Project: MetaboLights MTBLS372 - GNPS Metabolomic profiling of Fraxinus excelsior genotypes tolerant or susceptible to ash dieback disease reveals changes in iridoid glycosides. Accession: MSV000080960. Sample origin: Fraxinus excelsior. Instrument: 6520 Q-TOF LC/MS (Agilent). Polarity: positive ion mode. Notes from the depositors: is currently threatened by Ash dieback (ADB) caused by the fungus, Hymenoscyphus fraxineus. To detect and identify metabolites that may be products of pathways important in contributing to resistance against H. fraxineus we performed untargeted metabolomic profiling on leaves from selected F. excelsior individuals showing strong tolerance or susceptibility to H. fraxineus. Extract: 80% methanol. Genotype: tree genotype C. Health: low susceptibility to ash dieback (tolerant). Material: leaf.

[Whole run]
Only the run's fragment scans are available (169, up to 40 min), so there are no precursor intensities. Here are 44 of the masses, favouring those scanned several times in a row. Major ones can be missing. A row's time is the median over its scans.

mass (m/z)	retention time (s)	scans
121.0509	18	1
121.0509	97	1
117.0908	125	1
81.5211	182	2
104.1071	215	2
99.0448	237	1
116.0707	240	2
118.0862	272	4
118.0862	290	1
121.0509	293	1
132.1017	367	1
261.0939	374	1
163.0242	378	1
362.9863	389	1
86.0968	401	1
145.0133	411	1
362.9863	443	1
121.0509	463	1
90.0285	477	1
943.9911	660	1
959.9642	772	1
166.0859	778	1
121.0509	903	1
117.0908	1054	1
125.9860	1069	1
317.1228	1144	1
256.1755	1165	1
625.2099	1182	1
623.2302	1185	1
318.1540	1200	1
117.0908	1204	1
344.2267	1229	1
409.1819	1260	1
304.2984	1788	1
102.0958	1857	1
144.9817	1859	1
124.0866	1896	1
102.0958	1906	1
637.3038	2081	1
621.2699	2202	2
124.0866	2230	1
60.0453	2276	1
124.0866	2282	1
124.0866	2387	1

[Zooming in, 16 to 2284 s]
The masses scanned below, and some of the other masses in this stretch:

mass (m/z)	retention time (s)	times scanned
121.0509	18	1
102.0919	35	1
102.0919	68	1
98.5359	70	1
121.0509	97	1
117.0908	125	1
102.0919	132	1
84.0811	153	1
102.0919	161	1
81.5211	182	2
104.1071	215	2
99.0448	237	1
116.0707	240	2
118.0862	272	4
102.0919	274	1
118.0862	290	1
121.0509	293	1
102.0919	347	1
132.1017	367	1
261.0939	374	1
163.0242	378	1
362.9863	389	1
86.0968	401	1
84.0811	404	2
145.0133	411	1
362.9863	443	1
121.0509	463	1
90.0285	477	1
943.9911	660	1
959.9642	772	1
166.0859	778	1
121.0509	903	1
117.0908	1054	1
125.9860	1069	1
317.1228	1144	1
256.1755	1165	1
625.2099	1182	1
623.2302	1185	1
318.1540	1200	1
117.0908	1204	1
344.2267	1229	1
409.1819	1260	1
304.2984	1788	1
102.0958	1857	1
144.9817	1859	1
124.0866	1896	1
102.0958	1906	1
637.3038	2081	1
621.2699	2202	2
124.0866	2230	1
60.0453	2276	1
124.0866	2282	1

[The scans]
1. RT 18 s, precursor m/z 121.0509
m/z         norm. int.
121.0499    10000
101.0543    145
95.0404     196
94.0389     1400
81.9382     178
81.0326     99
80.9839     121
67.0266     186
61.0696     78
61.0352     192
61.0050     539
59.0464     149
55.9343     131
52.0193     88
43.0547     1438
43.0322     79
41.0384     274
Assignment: Ion formula C5H5N4+; adduct and structure open.

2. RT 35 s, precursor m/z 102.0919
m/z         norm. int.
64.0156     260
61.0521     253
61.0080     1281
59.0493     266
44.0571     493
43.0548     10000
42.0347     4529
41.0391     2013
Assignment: Tentative composition C5H12NO+.
Fragment ions:
- m/z 41.0391 C3H5+ (C2H7NO lost)
- m/z 42.0347 C2H4N+ (C3H8O lost)
- m/z 43.0548 C3H7+ (C2H5NO lost)

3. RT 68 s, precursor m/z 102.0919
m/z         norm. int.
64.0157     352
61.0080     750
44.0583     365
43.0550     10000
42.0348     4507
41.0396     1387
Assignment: Tentative composition C5H12NO+.
Fragment ions:
- m/z 41.0396 C3H5+ (C2H7NO lost)
- m/z 42.0348 C2H4N+ (C3H8O lost)
- m/z 43.0550 C3H7+ (C2H5NO lost)

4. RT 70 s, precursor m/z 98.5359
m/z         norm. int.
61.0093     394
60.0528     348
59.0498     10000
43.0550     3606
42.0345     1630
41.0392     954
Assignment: No annotation.

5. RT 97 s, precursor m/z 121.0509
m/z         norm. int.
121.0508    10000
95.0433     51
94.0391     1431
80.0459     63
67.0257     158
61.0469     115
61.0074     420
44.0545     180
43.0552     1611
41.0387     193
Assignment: Ion formula C5H5N4+; adduct and structure open.

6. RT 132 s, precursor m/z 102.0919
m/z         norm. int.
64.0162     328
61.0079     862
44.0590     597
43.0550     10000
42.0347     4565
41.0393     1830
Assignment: Tentative composition C5H12NO+.
Fragment ions:
- m/z 41.0393 C3H5+ (C2H7NO lost)
- m/z 42.0347 C2H4N+ (C3H8O lost)
- m/z 43.0550 C3H7+ (C2H5NO lost)

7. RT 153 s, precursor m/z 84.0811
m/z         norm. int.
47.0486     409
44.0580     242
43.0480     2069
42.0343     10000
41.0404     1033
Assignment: [M+H]+ of C5H9N; best candidate, uncertain: Isovaleronitrile, CC(C)CC#N. This scan alone may not settle the call.
Fragment ions:
- m/z 42.0343 C2H4N+ (C3H6 lost)
Structure candidates for C5H9N [M+H]+, most likely first:
- 0.59 Isovaleronitrile, CC(C)CC#N
- 0.03 Pentanenitrile, CCCCC#N
- 0.38 none of these

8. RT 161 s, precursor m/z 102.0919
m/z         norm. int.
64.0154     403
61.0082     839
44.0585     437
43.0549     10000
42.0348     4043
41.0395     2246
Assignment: Tentative composition C5H12NO+.
Fragment ions:
- m/z 41.0395 C3H5+ (C2H7NO lost)
- m/z 42.0348 C2H4N+ (C3H8O lost)
- m/z 43.0549 C3H7+ (C2H5NO lost)

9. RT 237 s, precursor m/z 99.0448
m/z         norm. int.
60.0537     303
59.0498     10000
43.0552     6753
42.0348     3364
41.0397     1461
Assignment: Low-mass fragments fit 59.0498 C3H7O+, 43.0552 C3H7+, 42.0348 C2H4N+.

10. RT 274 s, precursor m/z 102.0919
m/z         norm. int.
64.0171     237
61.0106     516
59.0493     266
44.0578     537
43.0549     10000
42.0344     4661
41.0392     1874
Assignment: Tentative composition C5H12NO+.
Fragment ions:
- m/z 41.0392 C3H5+ (C2H7NO lost)
- m/z 42.0344 C2H4N+ (C3H8O lost)
- m/z 43.0549 C3H7+ (C2H5NO lost)

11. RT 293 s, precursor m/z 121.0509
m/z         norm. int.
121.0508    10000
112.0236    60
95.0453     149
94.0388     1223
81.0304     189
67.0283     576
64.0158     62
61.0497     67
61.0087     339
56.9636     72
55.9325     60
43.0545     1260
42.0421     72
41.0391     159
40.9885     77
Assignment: Ion formula C5H5N4+; adduct and structure open.

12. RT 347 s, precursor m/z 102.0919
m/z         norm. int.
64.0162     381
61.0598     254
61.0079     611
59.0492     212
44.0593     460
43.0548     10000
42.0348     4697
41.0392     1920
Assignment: Tentative composition C5H12NO+.
Fragment ions:
- m/z 41.0392 C3H5+ (C2H7NO lost)
- m/z 42.0348 C2H4N+ (C3H8O lost)
- m/z 43.0548 C3H7+ (C2H5NO lost)

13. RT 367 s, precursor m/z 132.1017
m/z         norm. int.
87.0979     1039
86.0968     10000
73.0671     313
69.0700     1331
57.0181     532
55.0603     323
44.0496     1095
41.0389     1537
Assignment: Likely Leucine, CC(C)CC(N)C(=O)O or a close isomer (C6H13NO2, [M+H]+).
Fragment ions:
- m/z 41.0389 C3H5+ (C3H9NO2 lost)
- m/z 44.0496 C2H6N+ (C4H8O2 lost)
- m/z 69.0700 C5H9+ (CH5NO2 lost)
- m/z 86.0968 C5H12N+ (CH2O2 lost)

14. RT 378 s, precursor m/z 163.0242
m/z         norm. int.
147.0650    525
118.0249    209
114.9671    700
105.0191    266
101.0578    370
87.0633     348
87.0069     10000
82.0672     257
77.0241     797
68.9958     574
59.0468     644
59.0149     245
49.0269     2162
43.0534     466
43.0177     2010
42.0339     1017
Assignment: Low-mass fragments fit 87.0069 C3H3O3+, 43.0177 C2H3O+, 42.0339 C2H4N+.

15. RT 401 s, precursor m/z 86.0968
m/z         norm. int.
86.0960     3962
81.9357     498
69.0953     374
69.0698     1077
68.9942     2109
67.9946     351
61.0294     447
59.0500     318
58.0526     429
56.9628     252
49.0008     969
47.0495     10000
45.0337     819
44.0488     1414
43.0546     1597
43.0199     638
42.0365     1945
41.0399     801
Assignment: Tentative composition C5H12N+. May be an in-source fragment. Some main peaks are unassigned, so the spectrum may be mixed.

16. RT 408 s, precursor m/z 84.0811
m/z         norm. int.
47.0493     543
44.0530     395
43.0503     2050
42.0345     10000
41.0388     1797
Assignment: C5H10N+; most likely C5H9N as [M+H]+. No structure assigned.
Fragment ions:
- m/z 41.0388 C3H5+ (C2H5N lost)
- m/z 42.0345 C2H4N+ (C3H6 lost)
Structure candidates for C5H9N [M+H]+, most likely first:
- 0.20 Isovaleronitrile, CC(C)CC#N
- 0.80 none of these

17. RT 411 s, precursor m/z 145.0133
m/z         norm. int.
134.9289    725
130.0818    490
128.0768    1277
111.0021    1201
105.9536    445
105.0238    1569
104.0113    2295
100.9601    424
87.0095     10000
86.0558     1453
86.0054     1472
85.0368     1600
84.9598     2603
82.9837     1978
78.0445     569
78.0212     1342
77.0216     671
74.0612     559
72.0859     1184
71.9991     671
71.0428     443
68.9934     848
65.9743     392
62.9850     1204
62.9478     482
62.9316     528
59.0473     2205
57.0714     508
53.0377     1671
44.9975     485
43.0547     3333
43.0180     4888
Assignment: Tentative composition C5H5O5+. Another ion of the same compound would help confirm this. Some main peaks are unassigned, so the spectrum may be mixed.

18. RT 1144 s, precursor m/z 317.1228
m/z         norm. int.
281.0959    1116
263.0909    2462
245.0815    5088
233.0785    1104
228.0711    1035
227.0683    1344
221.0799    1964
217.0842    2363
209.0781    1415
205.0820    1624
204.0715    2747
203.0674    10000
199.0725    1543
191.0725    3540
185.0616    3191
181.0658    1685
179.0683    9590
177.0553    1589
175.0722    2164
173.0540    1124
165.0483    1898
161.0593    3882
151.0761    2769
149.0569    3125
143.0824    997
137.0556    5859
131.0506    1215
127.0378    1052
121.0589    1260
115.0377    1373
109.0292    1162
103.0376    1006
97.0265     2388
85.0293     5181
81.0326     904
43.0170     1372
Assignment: Tentative composition C14H21O8+. This spectrum alone may not be enough to confirm it. Some main peaks are unassigned, so the spectrum may be mixed.

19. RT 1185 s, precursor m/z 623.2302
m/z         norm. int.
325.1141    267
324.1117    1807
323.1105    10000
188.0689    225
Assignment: Tentatively Salidroside, OCC1OC(OCCc2ccc(O)cc2)C(O)C(O)C1O or a related isomer (C14H20O7, [2M+Na]+). Another ion of the same compound would help confirm this.

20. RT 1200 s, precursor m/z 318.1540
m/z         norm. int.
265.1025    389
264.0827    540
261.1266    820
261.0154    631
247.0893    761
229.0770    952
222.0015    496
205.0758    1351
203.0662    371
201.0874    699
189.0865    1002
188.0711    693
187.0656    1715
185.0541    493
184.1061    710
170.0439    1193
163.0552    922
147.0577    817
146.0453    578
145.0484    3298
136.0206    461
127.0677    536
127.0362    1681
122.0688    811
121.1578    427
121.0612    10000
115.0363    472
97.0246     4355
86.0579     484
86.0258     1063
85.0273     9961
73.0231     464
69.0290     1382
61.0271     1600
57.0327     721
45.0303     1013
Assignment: C14H24NO7+; most likely C14H20O7 as [M+NH4]+. No structure assigned. Some main peaks are unassigned, so the spectrum may be mixed.

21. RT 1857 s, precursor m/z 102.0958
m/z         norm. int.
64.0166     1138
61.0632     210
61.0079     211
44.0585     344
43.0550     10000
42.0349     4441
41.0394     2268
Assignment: No annotation.

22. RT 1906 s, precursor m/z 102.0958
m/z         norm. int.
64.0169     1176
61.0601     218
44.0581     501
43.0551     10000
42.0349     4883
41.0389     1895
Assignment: No confident match or formula.

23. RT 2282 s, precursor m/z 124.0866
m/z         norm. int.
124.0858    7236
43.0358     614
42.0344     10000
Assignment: C6H10N3+; most likely C6H9N3 as [M+H]+. No structure assigned.
Fragment ions:
- m/z 42.0344 C2H4N+ (C4H6N2 lost)
- m/z 124.0858 C6H10N3+ (precursor)
Structure candidates for C6H9N3 [M+H]+, most likely first:
- 0.33 benzene-1,3,5-triamine, Nc1cc(N)cc(N)c1
- 0.08 3,3'-Iminobispropanenitrile, N#CCCNCCC#N
- 0.04 benzene-1,2,4-triamine, Nc1ccc(N)c(N)c1
- 0.55 none of these

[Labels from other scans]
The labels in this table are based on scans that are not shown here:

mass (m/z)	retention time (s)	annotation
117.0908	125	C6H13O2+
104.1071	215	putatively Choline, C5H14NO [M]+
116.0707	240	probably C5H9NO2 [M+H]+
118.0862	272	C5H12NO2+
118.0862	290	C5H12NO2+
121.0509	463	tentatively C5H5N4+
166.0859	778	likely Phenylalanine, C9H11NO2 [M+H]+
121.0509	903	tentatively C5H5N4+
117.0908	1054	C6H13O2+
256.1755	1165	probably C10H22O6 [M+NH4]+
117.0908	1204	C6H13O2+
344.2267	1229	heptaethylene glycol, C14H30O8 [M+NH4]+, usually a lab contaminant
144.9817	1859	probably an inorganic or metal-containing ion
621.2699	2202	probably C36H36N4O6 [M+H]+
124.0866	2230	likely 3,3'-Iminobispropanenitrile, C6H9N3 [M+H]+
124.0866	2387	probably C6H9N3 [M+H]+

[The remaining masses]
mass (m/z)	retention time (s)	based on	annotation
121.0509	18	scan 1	probably C5H5N4+
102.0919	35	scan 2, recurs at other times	tentatively C5H12NO+ (perhaps background, or a peak's tail)
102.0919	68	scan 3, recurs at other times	tentatively C5H12NO+ (perhaps background, or a peak's tail)
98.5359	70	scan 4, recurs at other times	unknown (perhaps background, or a peak's tail)
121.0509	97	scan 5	probably C5H5N4+
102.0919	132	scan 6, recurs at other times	tentatively C5H12NO+ (perhaps background, or a peak's tail)
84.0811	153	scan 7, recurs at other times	tentatively Isovaleronitrile, C5H9N [M+H]+ (perhaps background, or a peak's tail)
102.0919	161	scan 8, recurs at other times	tentatively C5H12NO+ (perhaps background, or a peak's tail)
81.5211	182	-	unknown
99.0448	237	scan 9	unknown
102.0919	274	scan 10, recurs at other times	tentatively C5H12NO+ (perhaps background, or a peak's tail)
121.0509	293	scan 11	probably C5H5N4+
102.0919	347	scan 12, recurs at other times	tentatively C5H12NO+ (perhaps background, or a peak's tail)
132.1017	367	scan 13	likely Leucine or an isomer, C6H13NO2 [M+H]+
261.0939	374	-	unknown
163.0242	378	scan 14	unknown
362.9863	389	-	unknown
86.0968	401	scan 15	tentatively C5H12N+ (the spectrum may be mixed)
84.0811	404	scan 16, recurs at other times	probably C5H9N [M+H]+ (perhaps background, or a peak's tail)
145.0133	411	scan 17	tentatively C5H5O5+ (the spectrum may be mixed)
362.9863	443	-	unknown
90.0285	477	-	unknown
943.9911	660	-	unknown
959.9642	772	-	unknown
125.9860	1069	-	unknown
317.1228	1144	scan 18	tentatively C14H21O8+ (the spectrum may be mixed)
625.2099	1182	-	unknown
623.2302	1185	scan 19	tentatively Salidroside or an isomer, C14H20O7 [2M+Na]+
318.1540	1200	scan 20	probably C14H20O7 [M+NH4]+ (the spectrum may be mixed)
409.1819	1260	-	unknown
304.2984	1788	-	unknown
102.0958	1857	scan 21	unknown
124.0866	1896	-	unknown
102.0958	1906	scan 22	unknown
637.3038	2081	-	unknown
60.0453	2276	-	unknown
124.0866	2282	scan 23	probably C6H9N3 [M+H]+